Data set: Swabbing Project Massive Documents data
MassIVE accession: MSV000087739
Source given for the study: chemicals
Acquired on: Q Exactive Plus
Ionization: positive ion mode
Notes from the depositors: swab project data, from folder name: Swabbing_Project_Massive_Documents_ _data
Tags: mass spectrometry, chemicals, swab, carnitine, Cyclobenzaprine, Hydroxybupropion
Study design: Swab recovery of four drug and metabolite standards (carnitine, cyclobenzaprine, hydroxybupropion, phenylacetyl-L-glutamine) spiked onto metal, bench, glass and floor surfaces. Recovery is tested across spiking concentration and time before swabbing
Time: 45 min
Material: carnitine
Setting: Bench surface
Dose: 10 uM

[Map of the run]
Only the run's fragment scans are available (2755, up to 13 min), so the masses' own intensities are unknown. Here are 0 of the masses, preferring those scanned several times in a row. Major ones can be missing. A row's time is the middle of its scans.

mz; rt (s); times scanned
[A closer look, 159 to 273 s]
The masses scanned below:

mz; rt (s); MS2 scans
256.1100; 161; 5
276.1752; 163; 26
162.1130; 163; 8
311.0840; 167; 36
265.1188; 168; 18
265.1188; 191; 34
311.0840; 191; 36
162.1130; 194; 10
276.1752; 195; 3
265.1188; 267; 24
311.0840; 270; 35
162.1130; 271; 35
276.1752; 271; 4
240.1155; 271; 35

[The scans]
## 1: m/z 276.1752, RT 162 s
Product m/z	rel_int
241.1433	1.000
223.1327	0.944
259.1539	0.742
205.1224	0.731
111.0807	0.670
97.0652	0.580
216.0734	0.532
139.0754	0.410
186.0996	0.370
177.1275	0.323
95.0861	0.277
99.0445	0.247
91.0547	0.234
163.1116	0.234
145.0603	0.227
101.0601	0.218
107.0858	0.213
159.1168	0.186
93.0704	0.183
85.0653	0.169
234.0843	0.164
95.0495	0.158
By mass alone: 95.0861 C7H11+, 93.0704 C7H9+, 91.0547 C7H7+, 85.0653 C5H9O+. Commonly read as 91.0547 (benzyl or tropylium), though other structures fit.

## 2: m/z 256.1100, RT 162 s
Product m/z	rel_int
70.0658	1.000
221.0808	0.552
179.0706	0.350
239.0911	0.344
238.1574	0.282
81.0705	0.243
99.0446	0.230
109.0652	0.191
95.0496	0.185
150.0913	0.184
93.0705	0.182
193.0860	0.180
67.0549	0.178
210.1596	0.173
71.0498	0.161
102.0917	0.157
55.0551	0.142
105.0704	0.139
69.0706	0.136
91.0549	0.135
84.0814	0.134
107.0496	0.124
Tentatively Radafaxine, CC1NC(C)(C)COC1(O)c1cccc(Cl)c1 (C13H18ClNO2, [M+H]+). This scan alone may not settle the call. (p = 0.54).
Ranked candidates for C13H18ClNO2 [M+H]+: Radafaxine, CC1NC(C)(C)COC1(O)c1cccc(Cl)c1: 54%; hydroxybupropion, CC(NC(C)(C)CO)C(=O)c1cccc(Cl)c1: 10%; 2-(4-chlorophenyl)-3,5,5-trimethylmorpholin-2-ol, CC1NC(C)(C)COC1(O)c1ccc(Cl)cc1: 7%; none of these: 29%
Annotated peaks: 55.0551 C4H7+; 67.0549 C5H7+; 69.0706 C5H9+; 70.0658 C4H8N+; 71.0498 C4H7O+; 81.0705 C6H9+; 84.0814 C5H10N+; 91.0549 C7H7+; 93.0705 C7H9+; 95.0496 C6H7O+; 99.0446 C5H7O2+; 102.0917 C5H12NO+; 105.0704 C8H9+; 107.0496 C7H7O+; 109.0652 C7H9O+; 150.0913 C9H12NO+

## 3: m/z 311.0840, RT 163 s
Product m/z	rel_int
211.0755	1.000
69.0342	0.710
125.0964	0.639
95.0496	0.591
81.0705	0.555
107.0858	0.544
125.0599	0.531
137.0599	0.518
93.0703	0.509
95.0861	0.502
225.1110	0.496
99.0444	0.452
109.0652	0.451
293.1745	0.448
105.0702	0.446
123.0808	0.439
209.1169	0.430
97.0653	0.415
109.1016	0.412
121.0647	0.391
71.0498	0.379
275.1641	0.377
Candidate ion formulas, none certain: C18H16O3P+, score 0.59; C19H16ClO2+, score 0.17. If right, neutral C18H15O3P, [M+H]+. If C18H16O3P+: fragment formulas: 107.0858 C8H11+, 105.0702 C8H9+, 93.0703 C7H9+, 81.0705 C6H9+.

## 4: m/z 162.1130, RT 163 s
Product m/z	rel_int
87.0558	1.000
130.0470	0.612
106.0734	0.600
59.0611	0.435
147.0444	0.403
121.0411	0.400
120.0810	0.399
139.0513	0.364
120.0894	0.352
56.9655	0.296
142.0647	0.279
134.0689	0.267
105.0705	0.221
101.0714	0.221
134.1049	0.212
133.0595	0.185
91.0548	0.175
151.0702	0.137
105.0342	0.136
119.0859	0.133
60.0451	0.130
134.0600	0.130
By mass alone: 101.0714 C4H9N2O+, 87.0558 C3H7N2O+, 60.0451 C2H6NO+.

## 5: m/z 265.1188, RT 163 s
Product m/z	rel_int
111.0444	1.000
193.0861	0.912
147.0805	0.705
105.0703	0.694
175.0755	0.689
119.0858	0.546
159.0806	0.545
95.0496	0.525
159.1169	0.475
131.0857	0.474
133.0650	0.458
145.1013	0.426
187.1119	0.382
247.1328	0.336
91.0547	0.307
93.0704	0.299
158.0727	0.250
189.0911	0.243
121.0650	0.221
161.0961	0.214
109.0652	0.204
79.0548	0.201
Likely Phenylacetylglutamine, NC(=O)CCC(NC(=O)Cc1ccccc1)C(=O)O (C13H16N2O4, [M+H]+). This scan alone may not settle the call. (p = 0.72).
Ranked candidates for C13H16N2O4 [M+H]+: Phenylacetylglutamine, NC(=O)CCC(NC(=O)Cc1ccccc1)C(=O)O: 72%; none of these: 28%
Annotated peaks: 79.0548 C6H7+ (*c1ccccc1); 91.0547 C7H7+ benzyl/tropylium; 93.0704 C7H9+ (*Cc1ccccc1); 95.0496 C6H7O+; 105.0703 C8H9+; 109.0652 C7H9O+; 111.0444 C6H7O2+; 119.0858 C9H11+; 121.0650 C8H9O+ (*C(=O)Cc1ccccc1); 131.0857 C10H11+; 133.0650 C9H9O+; 145.1013 C11H13+; 147.0805 C10H11O+; 158.0727 C11H10O+•; 159.0806 C11H11O+; 159.1169 C12H15+; 161.0961 C11H13O+; 175.0755 C11H11O2+ (C2H6N2O2 lost); 189.0911 C12H13O2+ (CH4N2O2 lost); 193.0861 C11H13O3+ (C2H4N2O lost)

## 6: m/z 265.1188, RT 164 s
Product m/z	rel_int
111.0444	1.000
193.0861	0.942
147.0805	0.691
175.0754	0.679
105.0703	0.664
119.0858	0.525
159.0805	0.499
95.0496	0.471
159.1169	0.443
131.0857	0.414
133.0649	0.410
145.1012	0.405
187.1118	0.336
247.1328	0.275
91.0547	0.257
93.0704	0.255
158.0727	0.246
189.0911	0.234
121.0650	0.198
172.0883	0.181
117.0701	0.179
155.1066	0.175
Likely Phenylacetylglutamine, NC(=O)CCC(NC(=O)Cc1ccccc1)C(=O)O (C13H16N2O4, [M+H]+). This scan alone may not settle the call. (p = 0.72).
Ranked candidates for C13H16N2O4 [M+H]+: Phenylacetylglutamine, NC(=O)CCC(NC(=O)Cc1ccccc1)C(=O)O: 72%; none of these: 28%
Annotated peaks: 91.0547 C7H7+ benzyl/tropylium; 93.0704 C7H9+ (*Cc1ccccc1); 95.0496 C6H7O+; 105.0703 C8H9+; 111.0444 C6H7O2+; 117.0701 C9H9+; 119.0858 C9H11+; 121.0650 C8H9O+ (*C(=O)Cc1ccccc1); 131.0857 C10H11+; 133.0649 C9H9O+; 145.1012 C11H13+; 147.0805 C10H11O+; 155.1066 C9H15O2+; 158.0727 C11H10O+•; 159.0805 C11H11O+; 159.1169 C12H15+; 172.0883 C12H12O+•; 175.0754 C11H11O2+ (C2H6N2O2 lost); 189.0911 C12H13O2+ (CH4N2O2 lost); 193.0861 C11H13O3+ (C2H4N2O lost)

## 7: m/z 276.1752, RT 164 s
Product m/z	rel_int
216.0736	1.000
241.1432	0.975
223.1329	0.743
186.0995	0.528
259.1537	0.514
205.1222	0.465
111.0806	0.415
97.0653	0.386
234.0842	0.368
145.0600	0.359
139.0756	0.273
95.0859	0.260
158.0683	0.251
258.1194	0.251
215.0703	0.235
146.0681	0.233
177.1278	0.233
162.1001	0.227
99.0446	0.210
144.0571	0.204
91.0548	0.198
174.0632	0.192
By mass alone: 95.0859 C7H11+, 91.0548 C7H7+. Commonly read as 91.0548 (benzyl or tropylium), though other structures fit.

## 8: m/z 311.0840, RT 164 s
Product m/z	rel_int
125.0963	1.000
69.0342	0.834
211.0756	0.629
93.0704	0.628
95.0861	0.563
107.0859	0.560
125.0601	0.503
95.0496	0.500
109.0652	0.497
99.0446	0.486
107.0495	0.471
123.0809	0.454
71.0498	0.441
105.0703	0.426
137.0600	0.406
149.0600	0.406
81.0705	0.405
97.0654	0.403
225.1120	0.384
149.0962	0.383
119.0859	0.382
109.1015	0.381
Candidate ion formulas, none certain: C18H16O3P+, score 0.53; C19H16ClO2+, score 0.44. If right, neutral C18H15O3P, [M+H]+. If C18H16O3P+: peaks explained: 119.0859 C9H11+, 107.0859 C8H11+, 105.0703 C8H9+, 93.0704 C7H9+, 81.0705 C6H9+.

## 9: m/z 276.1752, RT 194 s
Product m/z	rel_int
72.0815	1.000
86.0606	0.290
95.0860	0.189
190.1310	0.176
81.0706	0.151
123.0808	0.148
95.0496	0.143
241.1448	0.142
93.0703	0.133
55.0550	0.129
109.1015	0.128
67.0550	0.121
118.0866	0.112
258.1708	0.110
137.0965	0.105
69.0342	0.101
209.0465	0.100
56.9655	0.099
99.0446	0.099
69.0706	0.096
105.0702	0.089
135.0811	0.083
Candidate ion formulas, none certain: C20H22N+, score 0.78. If right, neutral C20H21N, [M+H]+. If C20H22N+: fragment formulas: 109.1015 C8H13+, 105.0702 C8H9+, 95.0860 C7H11+, 93.0703 C7H9+, 81.0706 C6H9+, 72.0815 C4H10N+, 69.0706 C5H9+, 67.0550 C5H7+, 55.0550 C4H7+.

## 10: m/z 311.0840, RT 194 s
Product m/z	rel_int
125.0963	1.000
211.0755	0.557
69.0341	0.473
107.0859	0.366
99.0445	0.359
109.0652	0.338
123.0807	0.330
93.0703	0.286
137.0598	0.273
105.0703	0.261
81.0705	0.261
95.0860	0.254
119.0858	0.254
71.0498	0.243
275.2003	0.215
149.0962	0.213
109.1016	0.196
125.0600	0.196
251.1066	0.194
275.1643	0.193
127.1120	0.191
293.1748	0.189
Candidate ion formulas, none certain: C18H16O3P+, score 0.43; C19H16ClO2+, score 0.41. By mass alone: 119.0858 C9H11+, 109.1016 C8H13+, 107.0859 C8H11+, 105.0703 C8H9+, 95.0860 C7H11+, 93.0703 C7H9+, 81.0705 C6H9+, 71.0498 C4H7O+, 69.0341 C4H5O+.

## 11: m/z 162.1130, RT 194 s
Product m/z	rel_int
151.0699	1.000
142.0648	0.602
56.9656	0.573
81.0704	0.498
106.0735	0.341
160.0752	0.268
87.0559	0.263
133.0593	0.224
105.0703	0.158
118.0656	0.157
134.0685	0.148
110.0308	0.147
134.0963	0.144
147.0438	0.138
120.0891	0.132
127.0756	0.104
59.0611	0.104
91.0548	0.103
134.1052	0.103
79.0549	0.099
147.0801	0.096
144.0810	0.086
Tentative composition C7H16NO3+. Some main peaks are unassigned, so the spectrum may be mixed.

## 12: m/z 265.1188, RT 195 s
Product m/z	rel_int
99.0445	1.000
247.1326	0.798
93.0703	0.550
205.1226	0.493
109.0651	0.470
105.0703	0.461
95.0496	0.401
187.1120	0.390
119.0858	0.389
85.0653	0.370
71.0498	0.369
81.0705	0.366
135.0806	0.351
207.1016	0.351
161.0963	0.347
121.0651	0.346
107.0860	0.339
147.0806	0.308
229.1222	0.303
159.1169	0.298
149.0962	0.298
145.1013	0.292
Likely Phenylacetylglutamine, NC(=O)CCC(NC(=O)Cc1ccccc1)C(=O)O (C13H16N2O4, [M+H]+). This scan alone may not settle the call. (p = 0.75).
Ranked candidates for C13H16N2O4 [M+H]+: Phenylacetylglutamine, NC(=O)CCC(NC(=O)Cc1ccccc1)C(=O)O: 75%; none of these: 25%
Annotated peaks: 71.0498 C4H7O+; 81.0705 C6H9+; 85.0653 C5H9O+; 93.0703 C7H9+ (*Cc1ccccc1); 95.0496 C6H7O+; 99.0445 C5H7O2+; 105.0703 C8H9+; 107.0860 C8H11+; 109.0651 C7H9O+; 119.0858 C9H11+; 121.0651 C8H9O+ (*C(=O)Cc1ccccc1); 135.0806 C9H11O+; 145.1013 C11H13+; 147.0806 C10H11O+; 149.0962 C10H13O+; 159.1169 C12H15+; 161.0963 C11H13O+; 207.1016 C12H15O3+ (CH2N2O lost)

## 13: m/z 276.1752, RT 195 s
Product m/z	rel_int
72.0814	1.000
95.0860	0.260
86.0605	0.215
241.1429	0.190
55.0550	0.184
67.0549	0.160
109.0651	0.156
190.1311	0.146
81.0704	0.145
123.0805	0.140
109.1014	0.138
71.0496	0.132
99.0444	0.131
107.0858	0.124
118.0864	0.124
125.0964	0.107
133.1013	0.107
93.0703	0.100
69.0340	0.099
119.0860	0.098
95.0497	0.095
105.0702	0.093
Tentative composition C20H22N+. This spectrum alone may not be enough to confirm it. (p = 0.59).
Annotated peaks: 55.0550 C4H7+; 67.0549 C5H7+; 72.0814 C4H10N+; 81.0704 C6H9+; 93.0703 C7H9+; 95.0860 C7H11+; 105.0702 C8H9+; 107.0858 C8H11+; 109.1014 C8H13+; 119.0860 C9H11+; 133.1013 C10H13+

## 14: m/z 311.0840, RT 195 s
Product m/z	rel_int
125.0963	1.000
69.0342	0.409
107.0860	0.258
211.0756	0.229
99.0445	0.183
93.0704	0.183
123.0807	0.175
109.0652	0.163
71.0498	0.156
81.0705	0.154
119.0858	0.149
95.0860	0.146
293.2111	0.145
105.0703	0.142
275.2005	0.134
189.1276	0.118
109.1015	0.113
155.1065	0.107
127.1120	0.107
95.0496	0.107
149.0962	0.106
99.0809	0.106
Candidate ion formulas, none certain: C18H16O3P+, score 0.41; C19H16ClO2+, score 0.39. By mass alone: 119.0858 C9H11+, 109.1015 C8H13+, 107.0860 C8H11+, 105.0703 C8H9+, 95.0860 C7H11+, 93.0704 C7H9+, 81.0705 C6H9+, 71.0498 C4H7O+, 69.0342 C4H5O+.

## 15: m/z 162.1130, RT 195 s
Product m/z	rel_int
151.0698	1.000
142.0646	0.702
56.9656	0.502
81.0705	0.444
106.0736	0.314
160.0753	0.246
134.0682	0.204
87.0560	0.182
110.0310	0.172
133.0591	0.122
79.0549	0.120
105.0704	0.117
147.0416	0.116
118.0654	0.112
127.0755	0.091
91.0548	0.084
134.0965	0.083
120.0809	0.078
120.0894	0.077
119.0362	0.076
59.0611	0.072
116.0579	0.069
Tentative composition C7H16NO3+. Some main peaks are unassigned, so the spectrum may be mixed.

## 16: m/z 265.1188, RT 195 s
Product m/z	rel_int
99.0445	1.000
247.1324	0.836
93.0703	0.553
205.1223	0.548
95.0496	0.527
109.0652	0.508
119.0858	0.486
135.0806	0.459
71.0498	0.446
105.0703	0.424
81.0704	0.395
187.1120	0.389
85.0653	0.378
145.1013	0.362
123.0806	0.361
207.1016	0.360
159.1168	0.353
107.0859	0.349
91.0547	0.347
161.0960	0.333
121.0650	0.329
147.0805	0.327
Likely Phenylacetylglutamine, NC(=O)CCC(NC(=O)Cc1ccccc1)C(=O)O (C13H16N2O4, [M+H]+). This scan alone may not settle the call. (p = 0.73).
Ranked candidates for C13H16N2O4 [M+H]+: Phenylacetylglutamine, NC(=O)CCC(NC(=O)Cc1ccccc1)C(=O)O: 73%; (2-phenylacetyl) (2S)-2,5-diamino-5-oxopentanoate, NC(=O)CCC(N)C(=O)OC(=O)Cc1ccccc1: 4%; none of these: 23%
Annotated peaks: 71.0498 C4H7O+; 81.0704 C6H9+; 85.0653 C5H9O+; 91.0547 C7H7+ benzyl/tropylium; 93.0703 C7H9+ (*Cc1ccccc1); 95.0496 C6H7O+; 99.0445 C5H7O2+; 105.0703 C8H9+; 107.0859 C8H11+; 109.0652 C7H9O+; 119.0858 C9H11+; 121.0650 C8H9O+ (*C(=O)Cc1ccccc1); 123.0806 C8H11O+; 135.0806 C9H11O+; 145.1013 C11H13+; 147.0805 C10H11O+; 159.1168 C12H15+; 161.0960 C11H13O+; 207.1016 C12H15O3+ (CH2N2O lost)

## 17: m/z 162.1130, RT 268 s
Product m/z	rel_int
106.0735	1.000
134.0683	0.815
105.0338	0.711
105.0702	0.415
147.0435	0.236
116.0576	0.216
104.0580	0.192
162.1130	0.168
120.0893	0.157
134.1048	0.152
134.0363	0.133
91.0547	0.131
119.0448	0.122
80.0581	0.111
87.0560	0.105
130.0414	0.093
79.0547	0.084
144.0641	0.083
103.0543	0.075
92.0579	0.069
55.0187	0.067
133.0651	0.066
Ion formula C7H16NO3+; adduct and structure open. This scan alone may not settle the call. Some main peaks are unassigned, so the spectrum may be mixed.

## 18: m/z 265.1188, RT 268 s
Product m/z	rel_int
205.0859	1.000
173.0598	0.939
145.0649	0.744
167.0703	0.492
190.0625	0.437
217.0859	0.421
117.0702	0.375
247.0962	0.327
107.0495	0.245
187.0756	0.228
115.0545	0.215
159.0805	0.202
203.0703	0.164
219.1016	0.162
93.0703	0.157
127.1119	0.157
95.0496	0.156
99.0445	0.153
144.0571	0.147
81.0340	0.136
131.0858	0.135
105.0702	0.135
Ion C13H17N2O4+, likely [M+H]+ of C13H16N2O4; structure open. (p = 0.72).
Annotated peaks: 81.0340 C5H5O+; 93.0703 C7H9+; 95.0496 C6H7O+; 99.0445 C5H7O2+; 105.0702 C8H9+; 107.0495 C7H7O+; 115.0545 C9H7+; 117.0702 C9H9+; 131.0858 C10H11+; 144.0571 C10H8O+•; 145.0649 C10H9O+; 159.0805 C11H11O+; 167.0703 C9H11O3+ (C4H6N2O lost); 173.0598 C11H9O2+ (C2H8N2O2 lost); 187.0756 C12H11O2+ (CH6N2O2 lost); 190.0625 C11H10O3+•; 203.0703 C12H11O3+ (CH6N2O lost); 205.0859 C12H13O3+ (CH4N2O lost)

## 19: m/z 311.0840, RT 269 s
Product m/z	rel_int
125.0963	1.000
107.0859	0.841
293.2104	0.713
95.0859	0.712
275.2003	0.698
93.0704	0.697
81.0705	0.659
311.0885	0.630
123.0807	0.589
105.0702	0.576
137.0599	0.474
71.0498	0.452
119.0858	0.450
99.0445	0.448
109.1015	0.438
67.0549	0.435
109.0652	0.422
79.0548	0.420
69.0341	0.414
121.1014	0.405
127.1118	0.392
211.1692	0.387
By mass alone: 119.0858 C9H11+, 109.1015 C8H13+, 107.0859 C8H11+, 105.0702 C8H9+, 95.0859 C7H11+, 93.0704 C7H9+, 81.0705 C6H9+, 79.0548 C6H7+, 71.0498 C4H7O+, 69.0341 C4H5O+, 67.0549 C5H7+.

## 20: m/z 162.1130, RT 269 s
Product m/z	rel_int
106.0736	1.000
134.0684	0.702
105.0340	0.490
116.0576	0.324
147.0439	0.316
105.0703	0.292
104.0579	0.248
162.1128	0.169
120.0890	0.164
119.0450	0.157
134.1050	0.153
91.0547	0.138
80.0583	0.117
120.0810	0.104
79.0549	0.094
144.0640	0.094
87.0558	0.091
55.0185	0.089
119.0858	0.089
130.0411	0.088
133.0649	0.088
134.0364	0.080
Ion formula C7H16NO3+; adduct and structure open. This scan alone may not settle the call. Some main peaks are unassigned, so the spectrum may be mixed.

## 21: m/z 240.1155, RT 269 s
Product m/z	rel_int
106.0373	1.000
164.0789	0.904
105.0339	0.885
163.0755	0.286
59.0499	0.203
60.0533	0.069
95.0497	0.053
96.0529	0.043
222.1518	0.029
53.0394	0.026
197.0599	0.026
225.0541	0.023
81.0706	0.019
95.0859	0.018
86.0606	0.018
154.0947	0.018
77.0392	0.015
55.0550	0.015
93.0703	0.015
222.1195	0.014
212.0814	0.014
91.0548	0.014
By mass alone: 95.0497 C6H7O+, 59.0499 C3H7O+.

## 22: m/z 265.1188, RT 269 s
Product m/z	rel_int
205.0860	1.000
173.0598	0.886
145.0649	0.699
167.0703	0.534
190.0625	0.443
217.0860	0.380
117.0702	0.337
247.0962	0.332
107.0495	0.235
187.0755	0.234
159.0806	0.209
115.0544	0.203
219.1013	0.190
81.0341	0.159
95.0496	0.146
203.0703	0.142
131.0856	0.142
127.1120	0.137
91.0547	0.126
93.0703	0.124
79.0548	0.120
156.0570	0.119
Ion C13H17N2O4+, likely [M+H]+ of C13H16N2O4; structure open. (p = 0.73).
Annotated peaks: 79.0548 C6H7+; 81.0341 C5H5O+; 91.0547 C7H7+; 93.0703 C7H9+; 95.0496 C6H7O+; 107.0495 C7H7O+; 115.0544 C9H7+; 117.0702 C9H9+; 131.0856 C10H11+; 145.0649 C10H9O+; 156.0570 C11H8O+•; 159.0806 C11H11O+; 167.0703 C9H11O3+ (C4H6N2O lost); 173.0598 C11H9O2+ (C2H8N2O2 lost); 187.0755 C12H11O2+ (CH6N2O2 lost); 190.0625 C11H10O3+•; 203.0703 C12H11O3+ (CH6N2O lost); 205.0860 C12H13O3+ (CH4N2O lost)

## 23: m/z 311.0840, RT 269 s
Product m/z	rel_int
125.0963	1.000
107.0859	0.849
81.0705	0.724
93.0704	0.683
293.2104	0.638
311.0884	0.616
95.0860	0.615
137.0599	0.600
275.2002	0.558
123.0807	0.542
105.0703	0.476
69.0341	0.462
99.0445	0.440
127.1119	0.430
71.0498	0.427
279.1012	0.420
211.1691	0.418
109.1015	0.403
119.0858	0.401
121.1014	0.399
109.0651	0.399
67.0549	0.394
Candidate ion formulas, none certain: C18H16O3P+, score 0.35; C19H16ClO2+, score 0.09. By mass alone: 119.0858 C9H11+, 109.1015 C8H13+, 107.0859 C8H11+, 105.0703 C8H9+, 95.0860 C7H11+, 93.0704 C7H9+, 81.0705 C6H9+, 71.0498 C4H7O+, 69.0341 C4H5O+, 67.0549 C5H7+.

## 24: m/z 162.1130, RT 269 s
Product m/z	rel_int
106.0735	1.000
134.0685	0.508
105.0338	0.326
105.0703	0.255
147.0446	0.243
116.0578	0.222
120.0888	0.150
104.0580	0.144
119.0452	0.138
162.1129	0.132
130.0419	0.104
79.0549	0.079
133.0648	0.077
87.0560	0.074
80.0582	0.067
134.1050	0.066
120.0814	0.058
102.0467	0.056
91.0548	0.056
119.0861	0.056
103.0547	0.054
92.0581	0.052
Ion formula C7H16NO3+; adduct and structure open. This scan alone may not settle the call. Some main peaks are unassigned, so the spectrum may be mixed.

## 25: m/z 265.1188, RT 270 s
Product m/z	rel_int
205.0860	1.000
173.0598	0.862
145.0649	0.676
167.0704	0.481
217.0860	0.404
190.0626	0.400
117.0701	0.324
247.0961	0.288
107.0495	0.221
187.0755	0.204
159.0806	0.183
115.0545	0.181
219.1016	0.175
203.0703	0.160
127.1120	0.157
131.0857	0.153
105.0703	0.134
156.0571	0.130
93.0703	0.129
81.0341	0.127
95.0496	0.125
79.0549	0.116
Ion C13H17N2O4+, likely [M+H]+ of C13H16N2O4; structure open. (p = 0.72).
Annotated peaks: 79.0549 C6H7+; 81.0341 C5H5O+; 93.0703 C7H9+; 95.0496 C6H7O+; 105.0703 C8H9+; 107.0495 C7H7O+; 115.0545 C9H7+; 117.0701 C9H9+; 131.0857 C10H11+; 145.0649 C10H9O+; 156.0571 C11H8O+•; 159.0806 C11H11O+; 167.0704 C9H11O3+ (C4H6N2O lost); 173.0598 C11H9O2+ (C2H8N2O2 lost); 187.0755 C12H11O2+ (CH6N2O2 lost); 190.0626 C11H10O3+•; 203.0703 C12H11O3+ (CH6N2O lost); 205.0860 C12H13O3+ (CH4N2O lost)

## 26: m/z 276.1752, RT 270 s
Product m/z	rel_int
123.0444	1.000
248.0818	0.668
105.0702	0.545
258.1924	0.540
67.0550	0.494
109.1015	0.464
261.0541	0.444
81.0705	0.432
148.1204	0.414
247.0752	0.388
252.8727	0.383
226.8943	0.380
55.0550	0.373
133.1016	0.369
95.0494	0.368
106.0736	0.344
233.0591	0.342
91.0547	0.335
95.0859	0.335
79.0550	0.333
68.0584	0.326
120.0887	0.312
Ion formula C20H22N+; adduct and structure open. This scan alone may not settle the call.

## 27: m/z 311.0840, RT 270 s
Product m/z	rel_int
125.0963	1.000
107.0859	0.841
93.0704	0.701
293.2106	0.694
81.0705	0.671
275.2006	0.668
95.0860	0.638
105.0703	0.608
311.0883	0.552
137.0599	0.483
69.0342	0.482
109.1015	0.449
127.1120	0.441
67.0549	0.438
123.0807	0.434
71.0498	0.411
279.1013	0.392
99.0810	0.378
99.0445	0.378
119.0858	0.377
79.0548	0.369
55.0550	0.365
Candidate ion formulas, none certain: C18H16O3P+, score 0.40; C19H16ClO2+, score 0.10. By mass alone: 119.0858 C9H11+, 109.1015 C8H13+, 107.0859 C8H11+, 105.0703 C8H9+, 95.0860 C7H11+, 93.0704 C7H9+, 81.0705 C6H9+, 79.0548 C6H7+, 71.0498 C4H7O+, 69.0342 C4H5O+, 67.0549 C5H7+, 55.0550 C4H7+.

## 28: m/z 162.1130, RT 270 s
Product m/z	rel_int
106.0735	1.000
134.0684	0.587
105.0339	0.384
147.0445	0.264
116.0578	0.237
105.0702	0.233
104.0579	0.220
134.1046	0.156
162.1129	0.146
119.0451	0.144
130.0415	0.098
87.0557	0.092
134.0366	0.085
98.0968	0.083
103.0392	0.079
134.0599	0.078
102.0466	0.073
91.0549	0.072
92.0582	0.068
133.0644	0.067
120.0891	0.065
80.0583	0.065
Ion formula C7H16NO3+; adduct and structure open. This scan alone may not settle the call. Some main peaks are unassigned, so the spectrum may be mixed.

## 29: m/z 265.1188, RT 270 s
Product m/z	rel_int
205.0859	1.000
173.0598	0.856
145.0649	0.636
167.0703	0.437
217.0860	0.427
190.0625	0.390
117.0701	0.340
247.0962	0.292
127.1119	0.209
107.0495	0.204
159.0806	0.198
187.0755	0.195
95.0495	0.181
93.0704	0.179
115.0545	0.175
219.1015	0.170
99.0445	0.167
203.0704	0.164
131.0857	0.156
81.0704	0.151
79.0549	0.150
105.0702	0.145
Tentative composition C13H17N2O4+. This scan alone may not settle the call. (p = 0.79).
Annotated peaks: 79.0549 C6H7+; 81.0704 C6H9+; 93.0704 C7H9+; 95.0495 C6H7O+; 99.0445 C5H7O2+; 105.0702 C8H9+; 107.0495 C7H7O+; 115.0545 C9H7+; 117.0701 C9H9+; 131.0857 C10H11+; 145.0649 C10H9O+; 159.0806 C11H11O+; 167.0703 C9H11O3+ (C4H6N2O lost); 173.0598 C11H9O2+ (C2H8N2O2 lost); 187.0755 C12H11O2+ (CH6N2O2 lost); 190.0625 C11H10O3+•; 203.0704 C12H11O3+ (CH6N2O lost); 205.0859 C12H13O3+ (CH4N2O lost)

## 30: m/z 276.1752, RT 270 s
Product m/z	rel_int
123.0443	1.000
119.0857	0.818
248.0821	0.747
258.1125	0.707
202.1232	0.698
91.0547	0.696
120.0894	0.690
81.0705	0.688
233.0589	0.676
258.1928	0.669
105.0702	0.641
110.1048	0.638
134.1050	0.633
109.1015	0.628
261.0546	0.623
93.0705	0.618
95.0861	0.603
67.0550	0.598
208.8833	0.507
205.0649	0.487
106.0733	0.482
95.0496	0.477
Ion formula C20H22N+; adduct and structure open. This scan alone may not settle the call.

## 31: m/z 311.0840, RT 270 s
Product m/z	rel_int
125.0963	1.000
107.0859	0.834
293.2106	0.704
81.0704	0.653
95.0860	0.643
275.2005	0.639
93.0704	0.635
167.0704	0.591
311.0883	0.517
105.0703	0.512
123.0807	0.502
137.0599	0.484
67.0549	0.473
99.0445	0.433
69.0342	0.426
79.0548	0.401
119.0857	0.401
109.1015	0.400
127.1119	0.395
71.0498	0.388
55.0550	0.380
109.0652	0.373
By mass alone: 119.0857 C9H11+, 109.1015 C8H13+, 107.0859 C8H11+, 105.0703 C8H9+, 95.0860 C7H11+, 93.0704 C7H9+, 81.0704 C6H9+, 79.0548 C6H7+, 71.0498 C4H7O+, 69.0342 C4H5O+, 67.0549 C5H7+, 55.0550 C4H7+.

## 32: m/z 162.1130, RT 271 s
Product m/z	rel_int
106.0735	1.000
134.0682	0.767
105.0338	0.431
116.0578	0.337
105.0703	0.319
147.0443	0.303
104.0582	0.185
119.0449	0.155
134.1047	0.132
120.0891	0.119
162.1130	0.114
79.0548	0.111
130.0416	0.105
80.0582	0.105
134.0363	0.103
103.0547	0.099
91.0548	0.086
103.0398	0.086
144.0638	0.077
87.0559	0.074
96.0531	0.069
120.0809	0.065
Ion formula C7H16NO3+; adduct and structure open. This scan alone may not settle the call. Some main peaks are unassigned, so the spectrum may be mixed.

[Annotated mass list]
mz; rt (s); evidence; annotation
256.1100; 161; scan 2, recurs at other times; tentatively Radafaxine, C13H18ClNO2 [M+H]+ (perhaps background, or a peak's tail)
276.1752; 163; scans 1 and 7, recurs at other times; unknown (perhaps background, or a peak's tail)
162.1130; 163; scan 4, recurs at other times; unknown (perhaps background, or a peak's tail)
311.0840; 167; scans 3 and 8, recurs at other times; unknown (perhaps background, or a peak's tail)
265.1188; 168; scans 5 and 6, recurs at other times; likely Phenylacetylglutamine, C13H16N2O4 [M+H]+ (perhaps background, or a peak's tail)
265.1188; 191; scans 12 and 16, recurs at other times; likely Phenylacetylglutamine, C13H16N2O4 [M+H]+ (perhaps background, or a peak's tail)
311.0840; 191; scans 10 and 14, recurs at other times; unknown (perhaps background, or a peak's tail)
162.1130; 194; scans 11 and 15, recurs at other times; tentatively C7H16NO3+ (the spectrum may be mixed) (perhaps background, or a peak's tail)
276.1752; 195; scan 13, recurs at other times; tentatively C20H22N+ (perhaps background, or a peak's tail)
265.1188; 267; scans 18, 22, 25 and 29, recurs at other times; probably C13H16N2O4 [M+H]+ (perhaps background, or a peak's tail)
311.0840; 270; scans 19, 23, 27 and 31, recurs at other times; unknown (perhaps background, or a peak's tail)
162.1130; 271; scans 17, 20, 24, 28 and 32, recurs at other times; probably C7H16NO3+ (the spectrum may be mixed) (perhaps background, or a peak's tail)
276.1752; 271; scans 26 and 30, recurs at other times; probably C20H22N+ (perhaps background, or a peak's tail)
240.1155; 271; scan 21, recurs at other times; unknown (perhaps background, or a peak's tail)